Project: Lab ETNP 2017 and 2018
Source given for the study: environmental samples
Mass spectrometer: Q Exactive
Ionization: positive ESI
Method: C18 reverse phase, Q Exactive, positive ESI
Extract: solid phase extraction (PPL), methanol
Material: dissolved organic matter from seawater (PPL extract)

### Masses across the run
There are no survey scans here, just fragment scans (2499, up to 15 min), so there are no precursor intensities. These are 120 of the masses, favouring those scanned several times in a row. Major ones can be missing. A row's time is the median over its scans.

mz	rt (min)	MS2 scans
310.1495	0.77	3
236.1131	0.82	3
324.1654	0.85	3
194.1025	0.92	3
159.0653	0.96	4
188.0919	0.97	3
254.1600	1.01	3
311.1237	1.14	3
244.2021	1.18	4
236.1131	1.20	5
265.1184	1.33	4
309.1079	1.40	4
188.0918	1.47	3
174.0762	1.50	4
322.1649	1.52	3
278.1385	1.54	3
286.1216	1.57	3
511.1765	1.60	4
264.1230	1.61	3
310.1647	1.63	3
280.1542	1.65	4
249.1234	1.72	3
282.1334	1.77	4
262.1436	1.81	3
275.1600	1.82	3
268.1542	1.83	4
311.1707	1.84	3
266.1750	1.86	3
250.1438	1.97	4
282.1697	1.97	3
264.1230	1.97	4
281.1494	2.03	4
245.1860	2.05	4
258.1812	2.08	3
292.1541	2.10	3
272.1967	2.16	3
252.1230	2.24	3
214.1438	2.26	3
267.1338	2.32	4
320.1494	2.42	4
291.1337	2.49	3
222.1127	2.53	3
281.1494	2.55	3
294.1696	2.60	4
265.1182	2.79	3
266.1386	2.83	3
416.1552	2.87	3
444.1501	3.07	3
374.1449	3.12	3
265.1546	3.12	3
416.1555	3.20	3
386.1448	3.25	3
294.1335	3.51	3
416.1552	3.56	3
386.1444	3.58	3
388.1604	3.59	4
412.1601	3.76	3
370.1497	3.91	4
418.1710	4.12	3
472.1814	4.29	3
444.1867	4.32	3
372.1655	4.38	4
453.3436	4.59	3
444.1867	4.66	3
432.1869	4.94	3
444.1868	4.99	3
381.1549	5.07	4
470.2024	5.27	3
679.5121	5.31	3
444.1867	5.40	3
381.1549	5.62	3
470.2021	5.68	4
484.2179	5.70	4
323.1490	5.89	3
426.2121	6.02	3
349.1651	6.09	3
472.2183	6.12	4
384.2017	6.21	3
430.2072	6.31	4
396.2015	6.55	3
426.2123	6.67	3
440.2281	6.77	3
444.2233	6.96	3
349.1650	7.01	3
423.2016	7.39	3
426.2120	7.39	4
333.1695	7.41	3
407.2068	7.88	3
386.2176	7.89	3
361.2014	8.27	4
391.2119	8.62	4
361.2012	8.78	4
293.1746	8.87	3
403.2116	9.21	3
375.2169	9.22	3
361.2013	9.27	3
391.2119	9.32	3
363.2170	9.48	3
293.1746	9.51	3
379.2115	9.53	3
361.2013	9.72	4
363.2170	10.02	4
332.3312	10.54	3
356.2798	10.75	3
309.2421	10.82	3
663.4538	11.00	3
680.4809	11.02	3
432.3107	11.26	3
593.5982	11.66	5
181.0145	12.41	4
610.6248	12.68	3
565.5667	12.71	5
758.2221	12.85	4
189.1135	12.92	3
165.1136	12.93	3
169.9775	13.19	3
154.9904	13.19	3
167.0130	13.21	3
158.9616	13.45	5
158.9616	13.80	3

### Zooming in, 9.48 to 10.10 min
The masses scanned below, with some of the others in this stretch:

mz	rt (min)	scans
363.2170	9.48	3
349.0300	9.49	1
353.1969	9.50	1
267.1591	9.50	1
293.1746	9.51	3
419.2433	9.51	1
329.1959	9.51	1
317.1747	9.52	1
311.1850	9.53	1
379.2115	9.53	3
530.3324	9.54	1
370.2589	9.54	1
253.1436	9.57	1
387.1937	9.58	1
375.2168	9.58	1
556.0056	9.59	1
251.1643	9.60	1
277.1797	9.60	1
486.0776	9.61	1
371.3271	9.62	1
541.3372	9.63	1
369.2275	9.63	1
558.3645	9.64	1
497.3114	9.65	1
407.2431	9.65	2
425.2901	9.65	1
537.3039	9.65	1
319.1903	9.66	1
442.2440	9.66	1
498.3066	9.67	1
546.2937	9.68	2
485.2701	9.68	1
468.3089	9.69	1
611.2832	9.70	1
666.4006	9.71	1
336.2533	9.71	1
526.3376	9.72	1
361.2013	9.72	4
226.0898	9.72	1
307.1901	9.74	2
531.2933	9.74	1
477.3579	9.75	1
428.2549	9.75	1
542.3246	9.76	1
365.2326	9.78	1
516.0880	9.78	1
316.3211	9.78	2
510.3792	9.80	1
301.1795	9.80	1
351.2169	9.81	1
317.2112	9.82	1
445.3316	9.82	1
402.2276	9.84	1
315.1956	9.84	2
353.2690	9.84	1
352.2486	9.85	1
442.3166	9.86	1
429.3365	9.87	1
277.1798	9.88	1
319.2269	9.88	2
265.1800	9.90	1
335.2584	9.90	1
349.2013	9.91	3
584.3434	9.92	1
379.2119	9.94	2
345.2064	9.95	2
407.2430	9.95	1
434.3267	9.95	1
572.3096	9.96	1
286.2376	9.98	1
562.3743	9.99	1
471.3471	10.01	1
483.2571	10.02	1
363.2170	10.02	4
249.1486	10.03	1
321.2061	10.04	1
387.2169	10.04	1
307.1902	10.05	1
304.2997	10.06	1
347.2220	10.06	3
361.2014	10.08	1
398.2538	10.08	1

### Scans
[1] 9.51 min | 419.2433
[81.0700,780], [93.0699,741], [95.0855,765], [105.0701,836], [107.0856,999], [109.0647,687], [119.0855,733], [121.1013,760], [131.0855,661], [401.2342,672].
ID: Composition C24H35O6+; not identified further.
Fragment ions: 81.0700 C6H9+ | 93.0699 C7H9+ | 95.0855 C7H11+ | 105.0701 C8H9+ | 107.0856 C8H11+ | 109.0647 C7H9O+ | 119.0855 C9H11+ | 121.1013 C9H13+ | 131.0855 C10H11+

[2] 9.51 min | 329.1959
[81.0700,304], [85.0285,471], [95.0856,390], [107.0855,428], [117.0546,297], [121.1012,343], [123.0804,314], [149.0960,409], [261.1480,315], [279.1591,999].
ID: C17H29O6+; most likely C17H28O6 as [M+H]+. No structure assigned.
Fragment ions: 81.0700 C6H9+ | 85.0285 C4H5O2+ | 95.0856 C7H11+ | 107.0855 C8H11+ | 117.0546 C5H9O3+ | 121.1012 C9H13+ | 123.0804 C8H11O+ | 149.0960 C10H13O+ loss of C7H16O5 | 261.1480 C16H21O3+ | 279.1591 C16H23O4+

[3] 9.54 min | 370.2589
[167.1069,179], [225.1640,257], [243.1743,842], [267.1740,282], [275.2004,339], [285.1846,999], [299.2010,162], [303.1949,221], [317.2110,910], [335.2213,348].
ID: Composition C20H36NO5+; not identified further.
Fragment ions: 167.1069 C10H15O2+ | 225.1640 C17H21+ | 243.1743 C17H23O+ | 267.1740 C19H23O+ | 275.2004 C18H27O2+ | 285.1846 C19H25O2+ | 299.2010 C20H27O2+ | 303.1949 C19H27O3+ | 317.2110 C20H29O3+ loss of 2 H2O + NH3 | 335.2213 C20H31O4+ loss of H2O + NH3

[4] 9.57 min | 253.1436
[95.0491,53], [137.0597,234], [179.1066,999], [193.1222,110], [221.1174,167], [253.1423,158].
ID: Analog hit: Methyl jasmonate | CCC=CCC1C(=O)CCC1CC(=O)OC | [M+H-H2O]+ | delta +46.0055 | +CH2O2. Ion formula C14H21O4+. The scaffold is a hypothesis.
Fragment ions: 137.0597 C8H9O2+ loss of C6H12O2 | 179.1066 C11H15O2+ loss of C3H6O2 | 193.1222 C12H17O2+ loss of C2H4O2 | 221.1174 C13H17O3+ loss of CH4O | 253.1423 precursor

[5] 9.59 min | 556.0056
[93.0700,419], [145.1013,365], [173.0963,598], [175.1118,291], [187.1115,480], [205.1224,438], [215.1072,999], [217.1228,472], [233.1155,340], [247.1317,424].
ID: Small ions: 93.0700 C7H9+. Formula: undetermined. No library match.

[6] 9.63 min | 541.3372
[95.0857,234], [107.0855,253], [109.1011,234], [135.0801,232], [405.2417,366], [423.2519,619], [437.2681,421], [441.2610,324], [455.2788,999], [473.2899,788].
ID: Ion formula probably C29H49O9+.
Fragment ions: 95.0857 C7H11+ | 107.0855 C8H11+ | 109.1011 C8H13+ | 135.0801 C9H11O+ | 423.2519 C27H35O4+ | 437.2681 C28H37O4+ | 455.2788 C28H39O5+ | 473.2899 C28H41O6+

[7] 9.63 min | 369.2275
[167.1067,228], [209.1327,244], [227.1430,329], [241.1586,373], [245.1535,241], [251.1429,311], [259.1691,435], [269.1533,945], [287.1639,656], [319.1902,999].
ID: C20H33O6+; most likely C20H32O6 as [M+H]+. No structure assigned.
Fragment ions: 167.1067 C10H15O2+ | 241.1586 C17H21O+ | 251.1429 C18H19O+ | 259.1691 C17H23O2+ | 269.1533 C18H21O2+ | 287.1639 C18H23O3+ | 319.1902 C19H27O4+

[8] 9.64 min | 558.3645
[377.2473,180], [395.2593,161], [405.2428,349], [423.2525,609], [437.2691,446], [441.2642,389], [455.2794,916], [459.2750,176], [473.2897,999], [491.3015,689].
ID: C29H52NO9+; most likely C29H48O9 as [M+NH4]+. No structure assigned.
Fragment ions: 395.2593 C26H35O3+ | 441.2642 C27H37O5+ | 455.2794 C28H39O5+ | 459.2750 C27H39O6+ | 473.2897 C28H41O6+ | 491.3015 C28H43O7+

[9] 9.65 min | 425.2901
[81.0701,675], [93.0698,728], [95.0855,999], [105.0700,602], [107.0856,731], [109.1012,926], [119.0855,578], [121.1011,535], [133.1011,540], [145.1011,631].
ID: C24H41O6+; most likely C24H40O6 as [M+H]+. No structure assigned.
Fragment ions: 81.0701 C6H9+ | 93.0698 C7H9+ | 95.0855 C7H11+ | 105.0700 C8H9+ | 107.0856 C8H11+ | 109.1012 C8H13+ | 119.0855 C9H11+ | 121.1011 C9H13+

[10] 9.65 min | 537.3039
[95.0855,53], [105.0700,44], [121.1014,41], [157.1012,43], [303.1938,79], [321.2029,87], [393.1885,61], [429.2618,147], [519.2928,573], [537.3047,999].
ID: C27H46NaO9+; most likely C27H46O9 as [M+Na]+. No structure assigned.
Fragment ions: 95.0855 C7H11+ | 105.0700 C8H9+ | 121.1014 C9H13+ | 157.1012 C12H13+ | 303.1938 C17H28NaO3+ | 321.2029 C17H30NaO4+ | 393.1885 C19H30NaO7+ loss of C8H16O2 | 519.2928 C27H44NaO8+ loss of H2O | 537.3047 precursor

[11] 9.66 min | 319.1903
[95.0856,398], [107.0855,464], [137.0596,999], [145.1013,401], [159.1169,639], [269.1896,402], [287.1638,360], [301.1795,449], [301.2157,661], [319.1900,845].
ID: Composition C19H27O4+; not identified further.
Fragment ions: 95.0856 C7H11+ | 107.0855 C8H11+ | 137.0596 C8H9O2+ loss of C11H18O2 | 159.1169 C12H15+ loss of C7H12O4 | 287.1638 C18H23O3+ loss of CH4O | 301.1795 C19H25O3+ loss of H2O | 319.1900 precursor

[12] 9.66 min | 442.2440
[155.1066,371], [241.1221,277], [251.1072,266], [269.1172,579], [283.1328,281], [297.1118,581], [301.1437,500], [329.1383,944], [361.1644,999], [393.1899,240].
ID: C22H36NO8+; most likely C22H32O8 as [M+NH4]+. No structure assigned.
Fragment ions: 155.1066 C9H15O2+ | 241.1221 C16H17O2+ | 329.1383 C19H21O5+ | 361.1644 C20H25O6+ | 393.1899 C21H29O7+

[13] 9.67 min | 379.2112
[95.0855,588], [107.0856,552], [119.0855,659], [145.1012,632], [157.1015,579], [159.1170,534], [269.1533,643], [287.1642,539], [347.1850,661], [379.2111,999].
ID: Composition C21H31O6+; not identified further.
Fragment ions: 95.0855 C7H11+ | 107.0856 C8H11+ | 119.0855 C9H11+ | 157.1015 C12H13+ | 159.1170 C12H15+ | 269.1533 C18H21O2+ | 287.1642 C18H23O3+ loss of C3H8O3 | 347.1850 C20H27O5+ loss of CH4O | 379.2111 precursor

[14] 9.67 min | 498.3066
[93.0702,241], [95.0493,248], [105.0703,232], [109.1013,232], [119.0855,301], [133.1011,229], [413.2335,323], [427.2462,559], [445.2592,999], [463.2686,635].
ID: C26H44NO8+; most likely C26H40O8 as [M+NH4]+. No structure assigned.
Fragment ions: 93.0702 C7H9+ | 95.0493 C6H7O+ | 105.0703 C8H9+ | 109.1013 C8H13+ | 119.0855 C9H11+ | 413.2335 C25H33O5+ | 427.2462 C26H35O5+ | 445.2592 C26H37O6+ loss of 2 H2O + NH3 | 463.2686 C26H39O7+ loss of H2O + NH3

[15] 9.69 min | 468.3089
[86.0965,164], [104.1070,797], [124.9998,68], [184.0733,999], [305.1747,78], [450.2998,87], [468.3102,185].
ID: lysophosphatidylcholine; LPC 14:0; C22H46NO7P; [M+H]+.
Fragment ions: 86.0965 C5H12N+ | 104.1070 C5H14NO+ | 124.9998 C2H6O4P+ | 184.0733 C5H15NO4P+ | 450.2998 C22H45NO6P+ loss of H2O | 468.3102 precursor

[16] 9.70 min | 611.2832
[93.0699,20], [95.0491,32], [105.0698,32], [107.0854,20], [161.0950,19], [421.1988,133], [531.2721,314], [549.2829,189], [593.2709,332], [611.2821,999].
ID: C32H44NaO10+; most likely C32H44O10 as [M+Na]+. No structure assigned.
Fragment ions: 93.0699 C7H9+ | 95.0491 C6H7O+ | 105.0698 C8H9+ | 107.0854 C8H11+ | 421.1988 C24H30NaO5+ loss of C8H14O5 | 531.2721 C31H40NaO6+ loss of CH4O4 | 549.2829 C31H42NaO7+ loss of CH2O3 | 593.2709 C32H42NaO9+ loss of H2O | 611.2821 precursor

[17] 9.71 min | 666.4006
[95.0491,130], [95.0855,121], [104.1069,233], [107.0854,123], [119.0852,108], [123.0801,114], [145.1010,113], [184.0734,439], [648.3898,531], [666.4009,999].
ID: Neutral losses: H2O to 648.3898. Ranked ion formulas (unconfirmed): C39H56NO8+, score 0.77; C32H61NO11P+, score 0.21. Under C39H56NO8+: assigned product ions: 648.3898 C39H54NO7+, 123.0801 C8H11O+, 119.0852 C9H11+, 107.0854 C8H11+, 104.1069 C5H14NO+, 95.0855 C7H11+, 95.0491 C6H7O+. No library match.

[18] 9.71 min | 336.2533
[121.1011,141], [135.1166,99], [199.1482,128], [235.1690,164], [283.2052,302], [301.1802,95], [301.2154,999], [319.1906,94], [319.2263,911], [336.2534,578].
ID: C20H34NO3+; most likely C20H30O3 as [M+NH4]+. No structure assigned.
Fragment ions: 121.1011 C9H13+ | 135.1166 C10H15+ | 235.1690 C15H23O2+ loss of C5H11NO | 283.2052 C20H27O+ loss of 2 H2O + NH3 | 301.2154 C20H29O2+ loss of H2O + NH3 | 319.2263 C20H31O3+ loss of NH3 | 336.2534 precursor

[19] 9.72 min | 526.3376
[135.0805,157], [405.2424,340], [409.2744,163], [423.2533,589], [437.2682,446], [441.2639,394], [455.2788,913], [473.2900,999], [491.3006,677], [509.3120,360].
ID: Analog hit: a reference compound | C=C1CC2C(C)(CCC(=O)O)C(C(C)(C)O)CCC2(C)C2(C(=O)OC)C(=O)C(C)(O)C(=O)C12C | [M+NH4]+ | delta +30.0470 | +C2H6. So [M+NH4]+ of C28H44O8. The link is tentative.
Fragment ions: 423.2533 C27H35O4+ | 437.2682 C28H37O4+ | 441.2639 C27H37O5+ | 455.2788 C28H39O5+ | 473.2900 C28H41O6+ loss of 2 H2O + NH3 | 491.3006 C28H43O7+ loss of H2O + NH3

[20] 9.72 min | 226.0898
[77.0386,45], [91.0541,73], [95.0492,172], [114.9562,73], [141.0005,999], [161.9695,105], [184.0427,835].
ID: C11H16NO2S+; most likely C11H15NO2S as [M+H]+. No structure assigned. Likely class: Benzene and substituted derivatives.
Ranked candidates for C11H15NO2S [M+H]+: 0.17 N-pent-4-en-2-ylbenzenesulfonamide, C=CCC(C)NS(=O)(=O)c1ccccc1 | 0.83 not listed
Fragment ions: 77.0386 C6H5+ loss of C5H11NO2S | 91.0541 C7H7+ loss of C4H9NO2S | 95.0492 C6H7O+ loss of C5H9NOS | 141.0005 C6H5O2S+ loss of C5H11N | 184.0427 C8H10NO2S+ loss of C3H6

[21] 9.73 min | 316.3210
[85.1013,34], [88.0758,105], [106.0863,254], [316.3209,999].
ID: Composition C19H42NO2+; not identified further.
Fragment ions: 85.1013 C6H13+ | 316.3209 precursor

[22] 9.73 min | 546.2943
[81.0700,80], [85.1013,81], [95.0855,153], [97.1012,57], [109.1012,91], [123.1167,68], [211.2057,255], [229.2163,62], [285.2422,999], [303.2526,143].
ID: Tentatively the lipid SQMG 14:0 (C23H44O11S, [M+NH4]+).
Fragment ions: 81.0700 C6H9+ | 85.1013 C6H13+ | 95.0855 C7H11+ | 97.1012 C7H13+ | 109.1012 C8H13+ | 123.1167 C9H15+ | 211.2057 C14H27O+ | 229.2163 C14H29O2+ | 285.2422 C17H33O3+ | 303.2526 C17H35O4+

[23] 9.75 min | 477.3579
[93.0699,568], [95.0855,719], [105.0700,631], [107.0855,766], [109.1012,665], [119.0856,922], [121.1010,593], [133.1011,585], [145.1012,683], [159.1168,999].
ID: Composition C29H49O5+; not identified further.
Fragment ions: 93.0699 C7H9+ | 95.0855 C7H11+ | 105.0700 C8H9+ | 107.0855 C8H11+ | 109.1012 C8H13+ | 119.0856 C9H11+ | 121.1010 C9H13+ | 159.1168 C12H15+

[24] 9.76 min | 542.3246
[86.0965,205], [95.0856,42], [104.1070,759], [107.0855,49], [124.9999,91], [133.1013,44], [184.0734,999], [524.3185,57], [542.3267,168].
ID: Lipid: LPC 20:5 (C28H48NO7P, [M+H]+).
Fragment ions: 86.0965 C5H12N+ | 95.0856 C7H11+ | 104.1070 C5H14NO+ | 107.0855 C8H11+ | 124.9999 C2H6O4P+ | 184.0734 C5H15NO4P+ | 542.3267 precursor

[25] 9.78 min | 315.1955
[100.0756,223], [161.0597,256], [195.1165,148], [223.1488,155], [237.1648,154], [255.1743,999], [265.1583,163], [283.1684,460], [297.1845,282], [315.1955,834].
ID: Composition C20H27O3+; not identified further.
Fragment ions: 161.0597 C10H9O2+ loss of C10H18O | 195.1165 C15H15+ loss of C5H12O3 | 223.1488 C17H19+ loss of C3H8O3 | 237.1648 C18H21+ loss of C2H6O3 | 255.1743 C18H23O+ loss of C2H4O2 | 265.1583 C19H21O+ | 283.1684 C19H23O2+ loss of CH4O | 297.1845 C20H25O2+ loss of H2O | 315.1955 precursor

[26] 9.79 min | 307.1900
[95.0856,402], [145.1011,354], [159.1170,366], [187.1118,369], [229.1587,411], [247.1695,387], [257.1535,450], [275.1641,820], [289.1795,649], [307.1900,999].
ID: Composition C18H27O4+; not identified further.
Fragment ions: 95.0856 C7H11+ | 159.1170 C12H15+ loss of C6H12O4 | 187.1118 C13H15O+ loss of C5H12O3 | 229.1587 C16H21O+ loss of C2H6O3 | 247.1695 C16H23O2+ loss of C2H4O2 | 257.1535 C17H21O2+ | 275.1641 C17H23O3+ loss of CH4O | 289.1795 C18H25O3+ loss of H2O | 307.1900 precursor

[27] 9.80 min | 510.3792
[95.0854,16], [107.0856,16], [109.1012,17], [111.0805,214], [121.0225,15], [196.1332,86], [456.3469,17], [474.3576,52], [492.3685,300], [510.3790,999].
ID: C29H52NO6+; most likely C29H51NO6 as [M+H]+. No structure assigned.
Fragment ions: 95.0854 C7H11+ | 107.0856 C8H11+ | 109.1012 C8H13+ | 111.0805 C7H11O+ | 196.1332 C11H18NO2+ | 456.3469 C29H46NO3+ loss of 3 H2O | 474.3576 C29H48NO4+ loss of 2 H2O | 492.3685 C29H50NO5+ loss of H2O | 510.3790 precursor

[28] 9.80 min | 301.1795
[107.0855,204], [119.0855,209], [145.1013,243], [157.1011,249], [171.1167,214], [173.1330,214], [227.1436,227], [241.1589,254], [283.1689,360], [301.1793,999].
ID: Composition C19H25O3+; not identified further.
Fragment ions: 107.0855 C8H11+ loss of C11H14O3 | 119.0855 C9H11+ loss of C10H14O3 | 157.1011 C12H13+ loss of C7H12O3 | 171.1167 C13H15+ loss of C6H10O3 | 173.1330 C13H17+ loss of C6H8O3 | 227.1436 C16H19O+ loss of C3H6O2 | 241.1589 C17H21O+ loss of C2H4O2 | 283.1689 C19H23O2+ loss of H2O | 301.1793 precursor

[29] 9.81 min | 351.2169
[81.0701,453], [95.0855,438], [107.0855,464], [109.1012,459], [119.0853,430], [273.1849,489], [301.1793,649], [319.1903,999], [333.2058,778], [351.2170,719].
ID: Composition C20H31O5+; not identified further.
Fragment ions: 81.0701 C6H9+ | 95.0855 C7H11+ | 107.0855 C8H11+ | 109.1012 C8H13+ | 119.0853 C9H11+ | 273.1849 C18H25O2+ loss of C2H6O3 | 301.1793 C19H25O3+ | 319.1903 C19H27O4+ loss of CH4O | 333.2058 C20H29O4+ loss of H2O | 351.2170 precursor

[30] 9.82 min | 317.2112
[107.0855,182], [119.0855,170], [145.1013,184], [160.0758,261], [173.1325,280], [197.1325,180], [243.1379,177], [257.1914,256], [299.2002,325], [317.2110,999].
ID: Composition C20H29O3+; not identified further.
Fragment ions: 107.0855 C8H11+ | 119.0855 C9H11+ loss of C11H18O3 | 173.1325 C13H17+ loss of C7H12O3 | 197.1325 C15H17+ loss of C5H12O3 | 243.1379 C16H19O2+ loss of C4H10O | 299.2002 C20H27O2+ loss of H2O | 317.2110 precursor

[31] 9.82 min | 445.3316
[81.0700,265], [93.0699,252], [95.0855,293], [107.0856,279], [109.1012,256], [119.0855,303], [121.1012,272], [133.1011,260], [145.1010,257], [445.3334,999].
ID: Composition C28H45O4+; not identified further.
Fragment ions: 81.0700 C6H9+ | 93.0699 C7H9+ | 95.0855 C7H11+ | 107.0856 C8H11+ | 109.1012 C8H13+ | 119.0855 C9H11+ | 121.1012 C9H13+ | 445.3334 precursor

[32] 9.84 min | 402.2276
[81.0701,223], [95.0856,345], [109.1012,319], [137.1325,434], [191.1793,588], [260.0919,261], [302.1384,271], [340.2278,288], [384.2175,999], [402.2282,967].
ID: Composition C23H32NO5+; not identified further.
Fragment ions: 81.0701 C6H9+ | 95.0856 C7H11+ | 109.1012 C8H13+ | 137.1325 C10H17+ | 191.1793 C14H23+ | 260.0919 C14H14NO4+ loss of C9H18O | 302.1384 C17H20NO4+ loss of C6H12O | 340.2278 C22H30NO2+ loss of CH2O3 | 384.2175 C23H30NO4+ loss of H2O | 402.2282 precursor

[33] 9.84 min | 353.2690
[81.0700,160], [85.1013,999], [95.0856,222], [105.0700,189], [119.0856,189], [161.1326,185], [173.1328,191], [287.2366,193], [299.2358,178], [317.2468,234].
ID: C21H37O4+; most likely C21H36O4 as [M+H]+. No structure assigned.
Fragment ions: 81.0700 C6H9+ | 85.1013 C6H13+ | 95.0856 C7H11+ | 105.0700 C8H9+ | 119.0856 C9H11+ | 161.1326 C12H17+ loss of C9H20O4 | 173.1328 C13H17+ | 287.2366 C20H31O+ | 299.2358 C21H31O+ loss of 3 H2O | 317.2468 C21H33O2+ loss of 2 H2O

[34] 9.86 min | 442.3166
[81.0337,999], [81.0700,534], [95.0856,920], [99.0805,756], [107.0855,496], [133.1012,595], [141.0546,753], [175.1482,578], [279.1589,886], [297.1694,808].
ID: C24H44NO6+; most likely C24H40O6 as [M+NH4]+. No structure assigned.
Fragment ions: 81.0337 C5H5O+ | 81.0700 C6H9+ | 95.0856 C7H11+ | 99.0805 C6H11O+ | 107.0855 C8H11+ | 141.0546 C7H9O3+ | 175.1482 C13H19+ | 297.1694 C16H25O5+ loss of C8H19NO

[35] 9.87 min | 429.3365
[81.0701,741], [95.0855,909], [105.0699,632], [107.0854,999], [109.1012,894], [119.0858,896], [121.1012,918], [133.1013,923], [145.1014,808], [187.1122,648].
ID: Composition C28H45O3+; not identified further.
Fragment ions: 81.0701 C6H9+ | 95.0855 C7H11+ | 105.0699 C8H9+ | 107.0854 C8H11+ | 109.1012 C8H13+ | 119.0858 C9H11+ | 121.1012 C9H13+ | 187.1122 C13H15O+

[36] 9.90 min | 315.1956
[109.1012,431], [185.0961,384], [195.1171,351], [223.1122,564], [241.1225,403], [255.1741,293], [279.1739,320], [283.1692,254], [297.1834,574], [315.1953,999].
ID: Composition C20H27O3+; not identified further.
Fragment ions: 109.1012 C8H13+ | 185.0961 C13H13O+ loss of C7H14O2 | 195.1171 C15H15+ loss of C5H12O3 | 241.1225 C16H17O2+ loss of C4H10O | 255.1741 C18H23O+ loss of C2H4O2 | 279.1739 C20H23O+ loss of 2 H2O | 283.1692 C19H23O2+ loss of CH4O | 315.1953 precursor

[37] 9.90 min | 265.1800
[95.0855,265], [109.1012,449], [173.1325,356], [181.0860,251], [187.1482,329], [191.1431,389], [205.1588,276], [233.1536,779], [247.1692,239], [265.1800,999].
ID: C16H25O3+; most likely C16H24O3 as [M+H]+. No structure assigned.
Fragment ions: 95.0855 C7H11+ loss of C9H14O3 | 109.1012 C8H13+ loss of C8H12O3 | 173.1325 C13H17+ loss of C3H8O3 | 181.0860 C10H13O3+ loss of C6H12 | 187.1482 C14H19+ loss of C2H6O3 | 191.1431 C13H19O+ loss of C3H6O2 | 205.1588 C14H21O+ loss of C2H4O2 | 233.1536 C15H21O2+ loss of CH4O | 247.1692 C16H23O2+ loss of H2O | 265.1800 precursor

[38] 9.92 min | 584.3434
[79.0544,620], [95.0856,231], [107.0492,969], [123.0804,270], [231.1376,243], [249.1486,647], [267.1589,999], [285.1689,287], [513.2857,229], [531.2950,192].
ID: C30H50NO10+; most likely C30H46O10 as [M+NH4]+. No structure assigned.
Fragment ions: 79.0544 C6H7+ | 95.0856 C7H11+ | 107.0492 C7H7O+ | 123.0804 C8H11O+ | 231.1376 C15H19O2+ | 249.1486 C15H21O3+ | 267.1589 C15H23O4+ | 285.1689 C15H25O5+ | 513.2857 C30H41O7+ | 531.2950 C30H43O8+ loss of 2 H2O + NH3

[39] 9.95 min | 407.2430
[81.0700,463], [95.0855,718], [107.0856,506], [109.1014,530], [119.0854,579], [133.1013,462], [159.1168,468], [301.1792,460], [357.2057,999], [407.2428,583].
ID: C23H35O6+; most likely C23H34O6 as [M+H]+. No structure assigned.
Fragment ions: 81.0700 C6H9+ | 95.0855 C7H11+ | 107.0856 C8H11+ | 109.1014 C8H13+ | 119.0854 C9H11+ | 159.1168 C12H15+ | 301.1792 C19H25O3+ loss of C4H10O3 | 357.2057 C22H29O4+ | 407.2428 precursor

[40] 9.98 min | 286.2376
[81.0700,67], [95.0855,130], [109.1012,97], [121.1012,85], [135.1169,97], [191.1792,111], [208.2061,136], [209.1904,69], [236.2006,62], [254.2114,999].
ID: C16H32NO3+; most likely C16H31NO3 as [M+H]+. No structure assigned.
Fragment ions: 81.0700 C6H9+ | 95.0855 C7H11+ loss of C9H21NO3 | 109.1012 C8H13+ loss of C8H19NO3 | 121.1012 C9H13+ | 135.1169 C10H15+ | 191.1792 C14H23+ | 208.2061 C14H26N+ loss of C2H6O3 | 209.1904 C14H25O+ loss of C2H7NO2 | 236.2006 C15H26NO+ | 254.2114 C15H28NO2+ loss of CH4O

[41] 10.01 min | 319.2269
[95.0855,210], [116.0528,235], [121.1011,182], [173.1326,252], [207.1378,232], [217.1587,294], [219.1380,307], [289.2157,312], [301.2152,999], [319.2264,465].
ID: Composition C20H31O3+; not identified further.
Fragment ions: 95.0855 C7H11+ | 121.1011 C9H13+ loss of C11H18O3 | 173.1326 C13H17+ loss of C7H14O3 | 207.1378 C13H19O2+ loss of C7H12O | 217.1587 C15H21O+ loss of C5H10O2 | 219.1380 C14H19O2+ loss of C6H12O | 289.2157 C19H29O2+ loss of CH2O | 301.2152 C20H29O2+ loss of H2O | 319.2264 precursor

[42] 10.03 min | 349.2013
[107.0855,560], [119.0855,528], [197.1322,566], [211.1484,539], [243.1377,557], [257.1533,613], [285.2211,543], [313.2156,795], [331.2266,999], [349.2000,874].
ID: C20H29O5+; most likely C20H28O5 as [M+H]+. No structure assigned.
Fragment ions: 107.0855 C8H11+ | 119.0855 C9H11+ | 197.1322 C15H17+ loss of C5H12O5 | 211.1484 C16H19+ loss of C4H10O5 | 243.1377 C16H19O2+ loss of C4H10O3 | 257.1533 C17H21O2+ loss of C3H8O3 | 349.2000 precursor

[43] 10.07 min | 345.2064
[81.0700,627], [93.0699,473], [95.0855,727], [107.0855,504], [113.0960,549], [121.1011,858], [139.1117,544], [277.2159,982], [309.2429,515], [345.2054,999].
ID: Composition C21H29O4+; not identified further.
Fragment ions: 81.0700 C6H9+ | 93.0699 C7H9+ | 95.0855 C7H11+ | 107.0855 C8H11+ | 113.0960 C7H13O+ | 121.1011 C9H13+ | 139.1117 C9H15O+ | 345.2054 precursor

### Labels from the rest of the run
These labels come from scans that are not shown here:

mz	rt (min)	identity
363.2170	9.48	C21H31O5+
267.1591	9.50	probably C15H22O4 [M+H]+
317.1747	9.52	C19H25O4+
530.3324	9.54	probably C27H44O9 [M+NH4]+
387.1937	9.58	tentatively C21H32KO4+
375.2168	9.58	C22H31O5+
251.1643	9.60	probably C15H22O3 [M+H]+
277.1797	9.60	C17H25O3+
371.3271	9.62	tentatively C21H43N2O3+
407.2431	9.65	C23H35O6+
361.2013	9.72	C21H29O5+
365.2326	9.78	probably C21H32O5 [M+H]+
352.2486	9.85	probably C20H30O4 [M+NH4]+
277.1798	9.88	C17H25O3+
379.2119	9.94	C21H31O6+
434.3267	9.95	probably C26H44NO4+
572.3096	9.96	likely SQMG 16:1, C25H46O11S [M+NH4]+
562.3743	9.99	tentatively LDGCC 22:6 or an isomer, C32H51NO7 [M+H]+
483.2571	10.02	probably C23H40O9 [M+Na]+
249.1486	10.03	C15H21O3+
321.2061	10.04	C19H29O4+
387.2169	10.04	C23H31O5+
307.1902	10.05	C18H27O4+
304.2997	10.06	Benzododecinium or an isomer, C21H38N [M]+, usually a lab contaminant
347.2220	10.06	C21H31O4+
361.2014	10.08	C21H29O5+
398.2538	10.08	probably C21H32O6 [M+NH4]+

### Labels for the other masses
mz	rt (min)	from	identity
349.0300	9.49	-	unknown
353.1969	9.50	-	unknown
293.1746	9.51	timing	probably [M+H-2H2O]+ of the molecule that gives 329.1959 (C17H28O6)
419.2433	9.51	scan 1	C24H35O6+
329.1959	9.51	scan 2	probably C17H28O6 [M+H]+
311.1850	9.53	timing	probably [M+H-H2O]+ of the molecule that gives 329.1959 (C17H28O6)
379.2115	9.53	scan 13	C21H31O6+
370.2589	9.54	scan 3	C20H36NO5+
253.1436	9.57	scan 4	C14H21O4+
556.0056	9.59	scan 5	unknown
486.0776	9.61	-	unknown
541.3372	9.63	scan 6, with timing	probably [M+H]+ of the molecule that gives 558.3645 (C29H48O9)
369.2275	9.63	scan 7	probably C20H32O6 [M+H]+
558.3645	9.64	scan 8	probably C29H48O9 [M+NH4]+
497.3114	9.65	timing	probably [M+H-H2O]+ of the molecule that gives 537.3039 (C27H46O9)
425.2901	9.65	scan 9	probably C24H40O6 [M+H]+
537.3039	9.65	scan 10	probably C27H46O9 [M+Na]+
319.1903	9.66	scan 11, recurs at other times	C19H27O4+ (perhaps background, or a peak's tail)
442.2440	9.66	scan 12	probably C22H32O8 [M+NH4]+
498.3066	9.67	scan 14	probably C26H40O8 [M+NH4]+
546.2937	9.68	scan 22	tentatively SQMG 14:0, C23H44O11S [M+NH4]+
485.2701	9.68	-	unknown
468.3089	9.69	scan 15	LPC 14:0, C22H46NO7P [M+H]+
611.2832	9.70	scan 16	probably C32H44O10 [M+Na]+
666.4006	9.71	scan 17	unknown
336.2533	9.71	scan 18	probably C20H30O3 [M+NH4]+
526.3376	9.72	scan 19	probably C28H44O8 [M+NH4]+
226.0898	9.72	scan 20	probably C11H15NO2S [M+H]+
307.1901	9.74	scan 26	C18H27O4+
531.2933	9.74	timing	probably [M+Na]+ of the molecule that gives 526.3376 (C28H44O8)
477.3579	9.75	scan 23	C29H49O5+
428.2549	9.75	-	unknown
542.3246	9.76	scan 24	LPC 20:5, C28H48NO7P [M+H]+
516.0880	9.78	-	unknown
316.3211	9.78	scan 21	C19H42NO2+
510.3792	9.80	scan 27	probably C29H51NO6 [M+H]+
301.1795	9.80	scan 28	C19H25O3+
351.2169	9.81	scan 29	C20H31O5+
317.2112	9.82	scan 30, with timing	probably [M+H-H2O]+ of the molecule that gives 352.2486 (C20H30O4)
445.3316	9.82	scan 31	C28H45O4+
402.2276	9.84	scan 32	C23H32NO5+
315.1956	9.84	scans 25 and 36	C20H27O3+
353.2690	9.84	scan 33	probably C21H36O4 [M+H]+
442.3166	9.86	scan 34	probably C24H40O6 [M+NH4]+
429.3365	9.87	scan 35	C28H45O3+
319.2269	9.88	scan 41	C20H31O3+
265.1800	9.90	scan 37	probably C16H24O3 [M+H]+
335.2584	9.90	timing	probably [M+H-H2O]+ of the molecule that gives 353.2690 (C21H36O4)
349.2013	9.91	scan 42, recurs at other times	probably C20H28O5 [M+H]+ (perhaps background, or a peak's tail)
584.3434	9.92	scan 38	probably C30H46O10 [M+NH4]+
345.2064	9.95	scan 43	C21H29O4+
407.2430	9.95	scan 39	probably C23H34O6 [M+H]+
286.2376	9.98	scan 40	probably C16H31NO3 [M+H]+
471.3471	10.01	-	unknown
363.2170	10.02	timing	probably [M+H-H2O]+ of the molecule that gives 398.2538 (C21H32O6)

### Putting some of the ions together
- At 9.51 min, 3 masses probably come from one molecule, C17H28O6: 329.1959 [M+H]+, 311.1850 [M+H-H2O]+ and 293.1746 [M+H-2H2O]+.
- At 9.64 min, 2 masses probably come from one molecule, C29H48O9: 558.3645 [M+NH4]+ and 541.3372 [M+H]+.
- At 9.65 min, 2 masses probably come from one molecule, C27H46O9: 537.3039 [M+Na]+ and 497.3114 [M+H-H2O]+.
- At 9.72 min, 2 masses probably come from one molecule, C28H44O8: 526.3376 [M+NH4]+ and 531.2933 [M+Na]+.
- At 9.84 min, 2 masses probably come from one molecule, C21H36O4: 353.2690 [M+H]+ and 335.2584 [M+H-H2O]+.
- At 9.85 min, 2 masses probably come from one molecule, C20H30O4: 352.2486 [M+NH4]+ and 317.2112 [M+H-H2O]+.
- At 10.08 min, 2 masses probably come from one molecule, C21H32O6: 398.2538 [M+NH4]+ and 363.2170 [M+H-H2O]+.